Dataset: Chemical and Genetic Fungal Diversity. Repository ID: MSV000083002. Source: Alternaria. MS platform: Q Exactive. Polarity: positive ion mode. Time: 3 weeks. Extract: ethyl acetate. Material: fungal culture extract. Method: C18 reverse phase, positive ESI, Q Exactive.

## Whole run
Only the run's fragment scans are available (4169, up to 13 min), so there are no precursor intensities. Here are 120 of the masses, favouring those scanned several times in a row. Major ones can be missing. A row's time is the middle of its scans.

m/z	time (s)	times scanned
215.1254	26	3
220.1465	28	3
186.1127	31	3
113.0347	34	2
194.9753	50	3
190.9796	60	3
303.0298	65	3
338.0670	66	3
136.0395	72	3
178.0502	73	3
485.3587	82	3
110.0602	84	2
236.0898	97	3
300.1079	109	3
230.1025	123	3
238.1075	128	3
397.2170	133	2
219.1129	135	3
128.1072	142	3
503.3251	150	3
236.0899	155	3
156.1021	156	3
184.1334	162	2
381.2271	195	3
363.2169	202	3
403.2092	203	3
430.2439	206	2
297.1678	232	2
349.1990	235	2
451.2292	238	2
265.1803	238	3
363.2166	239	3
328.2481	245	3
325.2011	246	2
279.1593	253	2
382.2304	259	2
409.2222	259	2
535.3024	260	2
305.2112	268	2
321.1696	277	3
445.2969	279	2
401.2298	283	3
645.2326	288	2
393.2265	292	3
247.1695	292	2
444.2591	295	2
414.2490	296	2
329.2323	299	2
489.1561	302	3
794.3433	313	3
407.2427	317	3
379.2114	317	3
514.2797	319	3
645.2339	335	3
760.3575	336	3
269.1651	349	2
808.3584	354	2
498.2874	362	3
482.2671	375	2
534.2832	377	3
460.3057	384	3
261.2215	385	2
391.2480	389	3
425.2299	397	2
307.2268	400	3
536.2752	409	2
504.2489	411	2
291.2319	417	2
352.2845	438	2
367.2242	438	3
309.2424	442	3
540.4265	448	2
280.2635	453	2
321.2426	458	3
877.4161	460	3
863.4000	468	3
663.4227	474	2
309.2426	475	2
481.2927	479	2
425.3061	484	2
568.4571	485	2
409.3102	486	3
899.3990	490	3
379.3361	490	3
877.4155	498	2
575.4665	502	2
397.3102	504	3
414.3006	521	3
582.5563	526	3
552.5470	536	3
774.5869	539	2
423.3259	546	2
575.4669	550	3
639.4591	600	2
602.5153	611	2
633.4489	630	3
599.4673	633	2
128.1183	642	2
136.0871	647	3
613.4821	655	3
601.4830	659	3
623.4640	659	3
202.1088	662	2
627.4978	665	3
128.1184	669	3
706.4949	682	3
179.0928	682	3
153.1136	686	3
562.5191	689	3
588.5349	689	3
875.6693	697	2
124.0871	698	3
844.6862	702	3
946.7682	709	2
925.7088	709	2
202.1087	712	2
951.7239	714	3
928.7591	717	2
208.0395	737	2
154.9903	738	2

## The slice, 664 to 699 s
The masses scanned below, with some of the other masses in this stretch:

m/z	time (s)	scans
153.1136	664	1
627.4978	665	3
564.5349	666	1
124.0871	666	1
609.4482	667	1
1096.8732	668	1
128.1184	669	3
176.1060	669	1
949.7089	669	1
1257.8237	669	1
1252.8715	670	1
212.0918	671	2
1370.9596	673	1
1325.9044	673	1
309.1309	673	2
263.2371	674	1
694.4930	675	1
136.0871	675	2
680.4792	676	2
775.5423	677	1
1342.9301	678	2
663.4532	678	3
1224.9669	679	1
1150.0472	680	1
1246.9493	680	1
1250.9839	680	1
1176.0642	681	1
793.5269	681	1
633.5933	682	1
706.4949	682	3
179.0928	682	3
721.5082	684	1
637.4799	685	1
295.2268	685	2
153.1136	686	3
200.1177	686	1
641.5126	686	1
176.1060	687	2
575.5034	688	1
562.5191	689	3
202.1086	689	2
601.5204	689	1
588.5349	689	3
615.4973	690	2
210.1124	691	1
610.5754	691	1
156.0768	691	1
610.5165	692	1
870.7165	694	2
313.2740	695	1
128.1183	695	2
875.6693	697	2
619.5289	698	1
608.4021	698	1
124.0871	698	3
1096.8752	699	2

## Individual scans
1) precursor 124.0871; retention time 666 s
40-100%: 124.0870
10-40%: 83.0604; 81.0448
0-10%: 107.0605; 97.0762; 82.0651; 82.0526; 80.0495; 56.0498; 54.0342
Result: Composition C6H10N3+; not identified further.
Fragment ions: m/z 124.0870 C6H10N3+ (precursor) | m/z 107.0605 C6H7N2+ loss of NH3 | m/z 97.0762 C5H9N2+ loss of HCN | m/z 83.0604 C4H7N2+ loss of C2H3N | m/z 82.0651 C5H8N+ loss of CH2N2 | m/z 81.0448 C4H5N2+ loss of C2H5N | m/z 80.0495 C5H6N+ loss of CH4N2 | m/z 56.0498 C3H6N+ loss of C3H4N2 | m/z 54.0342 C3H4N+ loss of C3H6N2

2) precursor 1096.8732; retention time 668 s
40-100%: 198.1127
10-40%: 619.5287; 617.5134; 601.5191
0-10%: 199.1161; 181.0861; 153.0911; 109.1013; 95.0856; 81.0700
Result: Small ions: 153.0911 C9H13O2+, 95.0856 C7H11+, 81.0700 C6H9+. Formula: undetermined. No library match.

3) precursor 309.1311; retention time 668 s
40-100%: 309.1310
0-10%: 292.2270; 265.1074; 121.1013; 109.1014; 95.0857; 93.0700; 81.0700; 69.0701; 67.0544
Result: C14H22NaO6+; most likely C14H22O6 as [M+Na]+. No structure assigned.
Fragment ions: m/z 309.1310 C14H22NaO6+ (precursor) | m/z 109.1014 C8H13+ | m/z 95.0857 C7H11+ | m/z 93.0700 C7H9+ | m/z 81.0700 C6H9+ | m/z 69.0701 C5H9+ | m/z 67.0544 C5H7+

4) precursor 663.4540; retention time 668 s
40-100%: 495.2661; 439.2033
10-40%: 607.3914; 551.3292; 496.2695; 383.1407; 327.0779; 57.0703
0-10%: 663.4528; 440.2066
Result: C42H63O4P, seen as [M+H]+. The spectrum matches Tris(2,4-di-tert-butylphenyl)phosphate, O(c1ccc(C(C)(C)C)cc1C(C)(C)C)P(=O)(Oc1ccc(C(C)(C)C)cc1C(C)(C)C)Oc1ccc(C(C)(C)C)cc1C(C)(C)C (MSI level 2).
Fragment ions: m/z 663.4528 C42H64O4P+ (precursor) | m/z 607.3914 C38H56O4P+ loss of C4H8 | m/z 551.3292 C34H48O4P+ | m/z 495.2661 C30H40O4P+ | m/z 439.2033 C26H32O4P+ | m/z 383.1407 C22H24O4P+ | m/z 327.0779 C18H16O4P+

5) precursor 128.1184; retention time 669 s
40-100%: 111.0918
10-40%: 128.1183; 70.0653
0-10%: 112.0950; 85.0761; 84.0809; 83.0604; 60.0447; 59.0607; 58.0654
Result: Composition C6H14N3+; not identified further.
Fragment ions: m/z 128.1183 C6H14N3+ (precursor) | m/z 111.0918 C6H11N2+ loss of NH3 | m/z 85.0761 C4H9N2+ loss of C2H5N | m/z 70.0653 C4H8N+ loss of C2H6N2 | m/z 59.0607 C2H7N2+ loss of C4H7N
Candidates for C6H13N3 [M+H]+, with the chance of each: 0.10 2-(2-methyl-4,5-dihydroimidazol-1-yl)ethanamine, CC1=NCCN1CCN | 0.90 other

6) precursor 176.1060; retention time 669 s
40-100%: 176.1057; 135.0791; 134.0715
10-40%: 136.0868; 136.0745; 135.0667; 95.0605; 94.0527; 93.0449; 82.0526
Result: Small ions: 136.0868 C7H10N3+, 135.0667 C6H7N4+, 134.0715 C7H8N3+. Formula: undetermined. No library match.

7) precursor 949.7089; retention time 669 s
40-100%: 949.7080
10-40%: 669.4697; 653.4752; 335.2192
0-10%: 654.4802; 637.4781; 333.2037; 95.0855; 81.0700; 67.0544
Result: Small ions: 95.0855 C7H11+, 81.0700 C6H9+, 67.0544 C5H7+. Formula: undetermined. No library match.

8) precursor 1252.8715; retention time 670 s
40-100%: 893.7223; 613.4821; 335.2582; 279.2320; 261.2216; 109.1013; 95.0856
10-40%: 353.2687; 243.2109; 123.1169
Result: Small ions: 123.1169 C9H15+, 109.1013 C8H13+, 95.0856 C7H11+. Formula: undetermined. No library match.

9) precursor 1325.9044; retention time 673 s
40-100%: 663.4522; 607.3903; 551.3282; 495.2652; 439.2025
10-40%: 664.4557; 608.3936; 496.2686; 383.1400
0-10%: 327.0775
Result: Tentative composition C84H127O8P2+. This ion alone may not settle the call.

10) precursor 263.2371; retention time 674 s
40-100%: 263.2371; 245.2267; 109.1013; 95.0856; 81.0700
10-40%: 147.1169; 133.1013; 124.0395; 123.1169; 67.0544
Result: Composition C18H31O+; not identified further.
Fragment ions: m/z 263.2371 C18H31O+ (precursor) | m/z 245.2267 C18H29+ loss of H2O | m/z 147.1169 C11H15+ | m/z 133.1013 C10H13+ | m/z 123.1169 C9H15+ | m/z 109.1013 C8H13+ | m/z 95.0856 C7H11+ | m/z 81.0700 C6H9+ | m/z 67.0544 C5H7+

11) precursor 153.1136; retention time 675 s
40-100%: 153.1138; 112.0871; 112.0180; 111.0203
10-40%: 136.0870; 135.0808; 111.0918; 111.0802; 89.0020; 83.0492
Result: Composition C7H13N4+; not identified further.

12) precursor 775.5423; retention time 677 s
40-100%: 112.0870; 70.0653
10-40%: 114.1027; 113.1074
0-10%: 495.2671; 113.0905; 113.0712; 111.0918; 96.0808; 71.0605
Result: Small ions: 114.1027 C5H12N3+, 113.1074 C6H13N2+, 113.0712 C5H9N2O+, 112.0870 C5H10N3+, 111.0918 C6H11N2+, 96.0808 C6H10N+, 70.0653 C4H8N+. Commonly read as 70.0653 (proline immonium), though other structures fit. Formula: undetermined. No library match.

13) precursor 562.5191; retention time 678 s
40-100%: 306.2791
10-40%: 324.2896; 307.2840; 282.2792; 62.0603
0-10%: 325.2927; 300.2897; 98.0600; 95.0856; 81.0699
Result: C36H68NO3+; most likely C36H67NO3 as [M+H]+. No structure assigned.
Fragment ions: m/z 324.2896 C20H38NO2+ | m/z 306.2791 C20H36NO+ | m/z 282.2792 C18H36NO+ | m/z 62.0603 C2H8NO+
Candidates for C36H67NO3 [M+H]+, with the chance of each: 0.15 CCCCCC=CCC=CCCCCCCCC(=O)NCCOC(=O)CCCCCCCCCCCCCCC (in silico) | 0.07 N-hexadecanoyl-N-(2-hydroxyethyl)octadeca-9,12-dienamide, CCCCCC=CCC=CCCCCCCCC(=O)N(CCO)C(=O)CCCCCCCCCCCCCCC | 0.06 2-(hexadecanoylamino)ethyl (9Z,12Z)-octadeca-9,12-dienoate, CCCCCC=CCC=CCCCCCCCC(=O)OCCNC(=O)CCCCCCCCCCCCCCC | 0.72 other

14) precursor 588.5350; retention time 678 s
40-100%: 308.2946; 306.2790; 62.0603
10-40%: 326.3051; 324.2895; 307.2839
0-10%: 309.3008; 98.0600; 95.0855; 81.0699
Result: C38H70NO3+; most likely C38H69NO3 as [M+H]+. No structure assigned.
Fragment ions: m/z 326.3051 C20H40NO2+ | m/z 324.2895 C20H38NO2+ | m/z 308.2946 C20H38NO+ | m/z 306.2790 C20H36NO+ | m/z 95.0855 C7H11+ | m/z 62.0603 C2H8NO+
Candidates for C38H69NO3 [M+H]+, with the chance of each: 0.19 CCCCCC=CCC=CCCCCCCCC(=O)NCCOC(=O)CCCCCCCC=CCCCCCCCC (in silico) | 0.81 other

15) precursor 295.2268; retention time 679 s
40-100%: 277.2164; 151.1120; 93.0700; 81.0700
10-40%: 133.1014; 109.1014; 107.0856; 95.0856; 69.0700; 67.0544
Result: Tentatively the lipid FA 18:3;O (C18H30O3, [M+H]+).
Fragment ions: m/z 277.2164 C18H29O2+ loss of H2O | m/z 151.1120 C10H15O+ | m/z 133.1014 C10H13+ | m/z 109.1014 C8H13+ | m/z 107.0856 C8H11+ | m/z 95.0856 C7H11+ | m/z 93.0700 C7H9+ | m/z 81.0700 C6H9+ | m/z 69.0700 C5H9+ | m/z 67.0544 C5H7+

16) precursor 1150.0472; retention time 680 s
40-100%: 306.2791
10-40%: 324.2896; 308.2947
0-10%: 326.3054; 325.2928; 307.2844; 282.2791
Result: Tentatively the lipid Cer 36:2;O2 (C36H69NO3, [2M+Na]+). This ion alone may not settle the call.
Fragment ions: m/z 326.3054 C20H40NO2+ | m/z 324.2896 C20H38NO2+ | m/z 308.2947 C20H38NO+ | m/z 306.2791 C20H36NO+ | m/z 282.2791 C18H36NO+

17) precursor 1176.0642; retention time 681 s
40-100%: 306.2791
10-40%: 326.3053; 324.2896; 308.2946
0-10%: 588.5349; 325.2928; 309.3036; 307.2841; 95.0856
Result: Tentative composition C76H139N2O6+.
Fragment ions: m/z 326.3053 C20H40NO2+ | m/z 324.2896 C20H38NO2+ | m/z 308.2946 C20H38NO+ | m/z 306.2791 C20H36NO+
Candidates for C38H69NO3 [2M+H]+, with the chance of each: 0.18 CCCCCC=CCC=CCCCCCCCC(=O)NCCOC(=O)CCCCCCCC=CCCCCCCCC (in silico) | 0.82 other

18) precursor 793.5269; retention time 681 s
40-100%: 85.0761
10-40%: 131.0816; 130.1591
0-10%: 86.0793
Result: Small ions: 131.0816 C5H11N2O2+, 130.1591 C8H20N+, 85.0761 C4H9N2+. Formula: undetermined. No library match.

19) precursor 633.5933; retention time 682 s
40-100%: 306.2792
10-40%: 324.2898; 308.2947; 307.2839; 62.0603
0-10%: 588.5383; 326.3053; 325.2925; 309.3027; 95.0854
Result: Tentative composition C40H77N2O3+. This ion alone may not settle the call.
Fragment ions: m/z 326.3053 C20H40NO2+ | m/z 324.2898 C20H38NO2+ | m/z 308.2947 C20H38NO+ | m/z 306.2792 C20H36NO+ | m/z 62.0603 C2H8NO+

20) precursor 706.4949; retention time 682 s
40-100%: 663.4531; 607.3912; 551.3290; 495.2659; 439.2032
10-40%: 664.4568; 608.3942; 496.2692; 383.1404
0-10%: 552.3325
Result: Candidate ion formulas, none certain: C46H64N3O3+, score 0.33. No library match.

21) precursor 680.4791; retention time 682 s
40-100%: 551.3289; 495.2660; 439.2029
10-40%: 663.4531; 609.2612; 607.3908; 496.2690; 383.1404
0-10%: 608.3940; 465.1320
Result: [M+NH4]+ of C42H63O4P, probably Tris(2,4-di-tert-butylphenyl)phosphate, CC(C)(C)c1ccc(OP(=O)(Oc2ccc(C(C)(C)C)cc2C(C)(C)C)Oc2ccc(C(C)(C)C)cc2C(C)(C)C)c(C(C)(C)C)c1.
Fragment ions: m/z 663.4531 C42H64O4P+ loss of NH3 | m/z 607.3908 C38H56O4P+ loss of C4H11N | m/z 551.3289 C34H48O4P+ | m/z 495.2660 C30H40O4P+ | m/z 439.2029 C26H32O4P+ | m/z 383.1404 C22H24O4P+
Candidates for C42H63O4P [M+NH4]+, with the chance of each: 0.86 Tris(2,4-di-tert-butylphenyl)phosphate, CC(C)(C)c1ccc(OP(=O)(Oc2ccc(C(C)(C)C)cc2C(C)(C)C)Oc2ccc(C(C)(C)C)cc2C(C)(C)C)c(C(C)(C)C)c1 | 0.14 other

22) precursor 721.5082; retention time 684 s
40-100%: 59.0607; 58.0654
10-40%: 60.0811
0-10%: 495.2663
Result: Small ions: 60.0811 C3H10N+, 59.0607 C2H7N2+, 58.0654 C3H8N+. Formula: undetermined. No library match.

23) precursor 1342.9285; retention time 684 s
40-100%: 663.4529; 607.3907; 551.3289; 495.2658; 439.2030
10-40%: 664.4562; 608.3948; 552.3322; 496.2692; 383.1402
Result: Tentative composition C84H130NO8P2+. This ion alone may not settle the call. Some main peaks are unassigned, so the spectrum may be mixed.

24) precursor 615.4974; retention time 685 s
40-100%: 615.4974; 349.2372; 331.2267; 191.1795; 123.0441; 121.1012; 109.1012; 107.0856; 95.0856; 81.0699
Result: C39H67O5+; most likely C39H66O5 as [M+H]+. No structure assigned. A better scan would help confirm this.
Fragment ions: m/z 615.4974 C39H67O5+ (precursor) | m/z 349.2372 C21H33O4+ | m/z 331.2267 C21H31O3+ | m/z 191.1795 C14H23+ | m/z 123.0441 C7H7O2+ | m/z 109.1012 C8H13+ | m/z 107.0856 C8H11+ | m/z 95.0856 C7H11+ | m/z 81.0699 C6H9+

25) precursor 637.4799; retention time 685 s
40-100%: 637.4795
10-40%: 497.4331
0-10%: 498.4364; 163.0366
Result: Tentative composition C39H66NaO5+.
Fragment ions: m/z 637.4795 C39H66NaO5+ (precursor) | m/z 497.4331 C32H58NaO2+ | m/z 163.0366 C7H8NaO3+

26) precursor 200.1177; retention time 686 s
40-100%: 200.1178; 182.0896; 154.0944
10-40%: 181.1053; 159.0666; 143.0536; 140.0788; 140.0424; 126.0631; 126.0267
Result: Formula: undetermined. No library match.

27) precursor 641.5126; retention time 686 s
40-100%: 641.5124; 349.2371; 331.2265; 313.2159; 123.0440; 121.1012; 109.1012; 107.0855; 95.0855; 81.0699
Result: Small ions: 123.0440 C7H7O2+, 109.1012 C8H13+, 107.0855 C8H11+, 95.0855 C7H11+, 81.0699 C6H9+. Formula: undetermined. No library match.

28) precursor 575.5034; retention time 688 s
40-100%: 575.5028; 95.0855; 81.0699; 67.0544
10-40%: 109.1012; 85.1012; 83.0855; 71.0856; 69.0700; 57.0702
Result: C37H67O4+; most likely C37H68O5 as [M+H-H2O]+. No structure assigned.
Fragment ions: m/z 575.5028 C37H67O4+ (precursor) | m/z 109.1012 C8H13+ | m/z 95.0855 C7H11+ | m/z 85.1012 C6H13+ | m/z 83.0855 C6H11+ | m/z 81.0699 C6H9+ | m/z 71.0856 C5H11+ | m/z 69.0700 C5H9+ | m/z 67.0544 C5H7+ | m/z 57.0702 C4H9+

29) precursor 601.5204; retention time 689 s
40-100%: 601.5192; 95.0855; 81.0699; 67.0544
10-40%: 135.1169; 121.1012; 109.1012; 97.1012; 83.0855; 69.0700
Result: C39H69O4+; most likely C39H70O5 as [M+H-H2O]+. No structure assigned.
Fragment ions: m/z 601.5192 C39H69O4+ (precursor) | m/z 135.1169 C10H15+ | m/z 109.1012 C8H13+ | m/z 97.1012 C7H13+ | m/z 95.0855 C7H11+ | m/z 83.0855 C6H11+ | m/z 81.0699 C6H9+ | m/z 69.0700 C5H9+ | m/z 67.0544 C5H7+

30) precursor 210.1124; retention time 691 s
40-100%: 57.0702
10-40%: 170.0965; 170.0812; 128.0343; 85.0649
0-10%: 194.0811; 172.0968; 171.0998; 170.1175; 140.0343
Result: Tentative composition C11H16NO3+.
Fragment ions: m/z 172.0968 C8H14NO3+ loss of C3H2 | m/z 170.0812 C8H12NO3+ loss of C3H4 | m/z 140.0343 C6H6NO3+ loss of C5H10 | m/z 128.0343 C5H6NO3+ loss of C6H10 | m/z 85.0649 C5H9O+ | m/z 57.0702 C4H9+

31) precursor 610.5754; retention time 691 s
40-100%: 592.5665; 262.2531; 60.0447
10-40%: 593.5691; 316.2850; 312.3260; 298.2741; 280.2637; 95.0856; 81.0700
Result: Tentatively the lipid Cer 38:1;O3 (C38H75NO4, [M+H]+).
Fragment ions: m/z 592.5665 C38H74NO3+ loss of H2O | m/z 316.2850 C18H38NO3+ | m/z 312.3260 C20H42NO+ | m/z 298.2741 C18H36NO2+ | m/z 280.2637 C18H34NO+ | m/z 262.2531 C18H32N+ | m/z 95.0856 C7H11+ | m/z 81.0700 C6H9+ | m/z 60.0447 C2H6NO+

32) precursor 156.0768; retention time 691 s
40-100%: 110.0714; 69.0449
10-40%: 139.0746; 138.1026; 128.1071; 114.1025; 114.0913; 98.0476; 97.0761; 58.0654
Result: Tentatively histidine, NC(Cc1c[nH]cn1)C(=O)O (C6H9N3O2, [M+H]+).
Fragment ions: m/z 139.0746 C6H9N3O+• | m/z 110.0714 C5H8N3+ loss of CH2O2 | m/z 97.0761 C5H9N2+ loss of CHNO2 | m/z 69.0449 C3H5N2+ loss of C3H5NO2 | m/z 58.0654 C3H8N+ loss of C3H2N2O2
Candidates for C6H9N3O2 [M+H]+, with the chance of each: 0.58 histidine, NC(Cc1c[nH]cn1)C(=O)O | 0.42 other

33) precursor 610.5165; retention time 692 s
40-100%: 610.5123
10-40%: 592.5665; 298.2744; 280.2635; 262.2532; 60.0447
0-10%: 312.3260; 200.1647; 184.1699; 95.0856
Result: This mass peaks at the same time as that of scan 14, and together they fit one molecule, C38H69NO3, as [M+H]+ there and [M+Na]+ here. Going by this scan only: Small ions: 95.0856 C7H11+, 60.0447 C2H6NO+. Formula: undetermined. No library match.

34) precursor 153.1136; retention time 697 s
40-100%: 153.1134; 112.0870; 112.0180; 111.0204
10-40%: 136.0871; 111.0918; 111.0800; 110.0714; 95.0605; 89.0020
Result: Composition C7H13N4+; not identified further.
Fragment ions: m/z 153.1134 C7H13N4+ (precursor) | m/z 136.0871 C7H10N3+ loss of NH3 | m/z 112.0870 C5H10N3+ loss of C2H3N | m/z 111.0918 C6H11N2+ loss of CH2N2 | m/z 110.0714 C5H8N3+ loss of C2H5N | m/z 95.0605 C5H7N2+ loss of C2H6N2

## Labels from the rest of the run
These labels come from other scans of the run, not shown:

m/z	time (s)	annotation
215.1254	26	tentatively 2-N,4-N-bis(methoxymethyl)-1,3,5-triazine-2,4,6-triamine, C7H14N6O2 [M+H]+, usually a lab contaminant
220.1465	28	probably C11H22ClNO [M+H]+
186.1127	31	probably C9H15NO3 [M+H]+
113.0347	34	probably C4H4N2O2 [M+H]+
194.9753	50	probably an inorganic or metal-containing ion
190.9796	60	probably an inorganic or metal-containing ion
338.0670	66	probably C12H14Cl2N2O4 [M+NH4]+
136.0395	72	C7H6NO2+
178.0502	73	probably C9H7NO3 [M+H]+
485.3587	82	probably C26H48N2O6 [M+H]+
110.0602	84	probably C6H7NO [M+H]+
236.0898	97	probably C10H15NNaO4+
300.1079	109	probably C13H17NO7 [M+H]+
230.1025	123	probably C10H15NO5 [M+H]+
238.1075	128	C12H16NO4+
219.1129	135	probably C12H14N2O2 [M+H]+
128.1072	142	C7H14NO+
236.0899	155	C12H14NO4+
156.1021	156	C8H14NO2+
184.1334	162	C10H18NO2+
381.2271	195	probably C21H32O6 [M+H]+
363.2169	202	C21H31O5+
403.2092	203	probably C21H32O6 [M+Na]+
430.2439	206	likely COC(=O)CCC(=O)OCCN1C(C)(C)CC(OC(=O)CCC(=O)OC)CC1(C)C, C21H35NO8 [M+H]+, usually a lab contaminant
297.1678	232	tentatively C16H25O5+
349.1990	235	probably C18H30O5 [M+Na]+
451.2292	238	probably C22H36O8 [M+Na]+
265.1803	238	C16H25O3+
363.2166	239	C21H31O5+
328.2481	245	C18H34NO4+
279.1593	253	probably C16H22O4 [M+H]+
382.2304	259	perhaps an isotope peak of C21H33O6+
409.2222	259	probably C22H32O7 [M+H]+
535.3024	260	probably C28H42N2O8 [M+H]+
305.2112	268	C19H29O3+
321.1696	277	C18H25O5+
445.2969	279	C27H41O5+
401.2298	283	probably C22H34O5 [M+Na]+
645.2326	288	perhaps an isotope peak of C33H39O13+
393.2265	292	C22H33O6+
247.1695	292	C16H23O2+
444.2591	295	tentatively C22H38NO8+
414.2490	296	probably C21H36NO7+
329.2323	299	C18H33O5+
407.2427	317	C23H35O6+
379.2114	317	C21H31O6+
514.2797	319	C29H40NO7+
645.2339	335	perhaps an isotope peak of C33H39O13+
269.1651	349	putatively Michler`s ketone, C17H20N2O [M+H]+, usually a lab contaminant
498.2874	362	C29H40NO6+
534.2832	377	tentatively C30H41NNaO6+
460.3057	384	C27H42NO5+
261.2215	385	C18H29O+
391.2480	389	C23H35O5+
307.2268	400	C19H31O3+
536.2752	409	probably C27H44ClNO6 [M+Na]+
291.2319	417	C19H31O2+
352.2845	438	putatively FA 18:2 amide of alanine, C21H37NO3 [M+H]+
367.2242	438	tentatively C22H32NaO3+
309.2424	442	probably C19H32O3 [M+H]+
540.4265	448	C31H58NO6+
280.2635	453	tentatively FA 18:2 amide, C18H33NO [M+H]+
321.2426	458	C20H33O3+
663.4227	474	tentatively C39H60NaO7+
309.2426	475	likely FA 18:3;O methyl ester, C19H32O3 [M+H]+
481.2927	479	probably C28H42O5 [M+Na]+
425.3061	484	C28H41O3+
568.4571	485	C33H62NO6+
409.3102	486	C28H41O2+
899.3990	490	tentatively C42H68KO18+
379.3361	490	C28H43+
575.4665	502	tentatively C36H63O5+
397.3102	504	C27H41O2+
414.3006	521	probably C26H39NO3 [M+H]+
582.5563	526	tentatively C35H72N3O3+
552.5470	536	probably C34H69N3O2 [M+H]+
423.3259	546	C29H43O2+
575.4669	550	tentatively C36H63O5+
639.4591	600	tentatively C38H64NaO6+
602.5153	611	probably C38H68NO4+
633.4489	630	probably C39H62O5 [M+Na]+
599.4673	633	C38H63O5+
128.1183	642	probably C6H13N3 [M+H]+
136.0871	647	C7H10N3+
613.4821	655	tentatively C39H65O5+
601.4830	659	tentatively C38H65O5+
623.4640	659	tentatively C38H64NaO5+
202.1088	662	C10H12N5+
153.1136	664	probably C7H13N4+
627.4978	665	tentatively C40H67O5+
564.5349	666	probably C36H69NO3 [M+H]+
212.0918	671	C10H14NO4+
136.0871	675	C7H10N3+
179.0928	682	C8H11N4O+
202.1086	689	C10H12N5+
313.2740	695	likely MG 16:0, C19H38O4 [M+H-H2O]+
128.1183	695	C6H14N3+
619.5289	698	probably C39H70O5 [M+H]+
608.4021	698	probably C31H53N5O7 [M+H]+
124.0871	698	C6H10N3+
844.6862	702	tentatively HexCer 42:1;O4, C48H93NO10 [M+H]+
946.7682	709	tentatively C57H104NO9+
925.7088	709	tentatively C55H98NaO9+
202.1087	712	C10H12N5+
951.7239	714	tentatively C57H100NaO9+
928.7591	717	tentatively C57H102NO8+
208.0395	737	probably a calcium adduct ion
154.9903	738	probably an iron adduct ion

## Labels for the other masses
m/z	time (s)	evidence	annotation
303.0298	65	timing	probably [M+H-H2O]+ of the molecule that gives 338.0670 (C12H14Cl2N2O4)
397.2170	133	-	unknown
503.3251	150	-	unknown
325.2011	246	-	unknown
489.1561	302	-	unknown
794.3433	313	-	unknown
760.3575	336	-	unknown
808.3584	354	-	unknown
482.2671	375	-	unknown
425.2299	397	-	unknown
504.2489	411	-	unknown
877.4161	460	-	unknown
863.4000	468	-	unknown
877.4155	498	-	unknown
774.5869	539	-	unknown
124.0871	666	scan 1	C6H10N3+
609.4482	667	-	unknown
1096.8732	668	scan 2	unknown
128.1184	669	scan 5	C6H14N3+
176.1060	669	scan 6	unknown
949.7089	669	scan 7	unknown
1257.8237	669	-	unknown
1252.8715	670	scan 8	unknown
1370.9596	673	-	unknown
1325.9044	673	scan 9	tentatively C84H127O8P2+
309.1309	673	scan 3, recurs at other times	probably C14H22O6 [M+Na]+ (perhaps background, or a peak's tail)
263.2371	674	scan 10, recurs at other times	C18H31O+ (perhaps background, or a peak's tail)
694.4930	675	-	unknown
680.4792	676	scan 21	likely Tris(2,4-di-tert-butylphenyl)phosphate, C42H63O4P [M+NH4]+, usually a lab contaminant
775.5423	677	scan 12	unknown
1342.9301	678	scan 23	tentatively C84H130NO8P2+ (the spectrum may be mixed)
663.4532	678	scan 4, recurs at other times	putatively Tris(2,4-di-tert-butylphenyl)phosphate, C42H63O4P [M+H]+, usually a lab contaminant (perhaps background, or a peak's tail)
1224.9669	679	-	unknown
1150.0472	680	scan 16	tentatively Cer 36:2;O2, C36H69NO3 [2M+Na]+
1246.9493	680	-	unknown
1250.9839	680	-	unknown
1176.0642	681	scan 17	tentatively C76H139N2O6+
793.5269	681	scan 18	unknown
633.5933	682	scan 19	tentatively C40H77N2O3+
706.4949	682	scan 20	unknown
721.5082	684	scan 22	unknown
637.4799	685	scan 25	tentatively C39H66NaO5+
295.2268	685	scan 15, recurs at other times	tentatively FA 18:3;O, C18H30O3 [M+H]+ (perhaps background, or a peak's tail)
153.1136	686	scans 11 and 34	probably C7H13N4+
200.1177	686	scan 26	unknown
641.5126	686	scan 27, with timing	probably [M+Na]+ of the molecule that gives 601.5204 (C39H70O5)
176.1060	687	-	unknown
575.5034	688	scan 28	probably C37H68O5 [M+H-H2O]+
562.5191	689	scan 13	probably C36H67NO3 [M+H]+
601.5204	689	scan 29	probably C39H70O5 [M+H-H2O]+
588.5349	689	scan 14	probably C38H69NO3 [M+H]+
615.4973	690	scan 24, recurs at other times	probably C39H66O5 [M+H]+ (perhaps background, or a peak's tail)
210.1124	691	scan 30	tentatively C11H16NO3+
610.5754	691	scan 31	tentatively Cer 38:1;O3, C38H75NO4 [M+H]+
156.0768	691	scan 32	tentatively histidine, C6H9N3O2 [M+H]+
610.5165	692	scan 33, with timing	probably [M+Na]+ of the molecule that gives 588.5349 (C38H69NO3)
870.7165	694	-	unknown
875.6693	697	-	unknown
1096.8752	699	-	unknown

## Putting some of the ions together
- At 66 s, 2 masses probably come from one molecule, C12H14Cl2N2O4: 338.0670 [M+NH4]+ and 303.0298 [M+H-H2O]+.
- At 689 s, 2 masses probably come from one molecule, C39H70O5: 601.5204 [M+H-H2O]+ and 641.5126 [M+Na]+.
- At 689 s, 2 masses probably come from one molecule, C38H69NO3: 588.5349 [M+H]+ and 610.5165 [M+Na]+.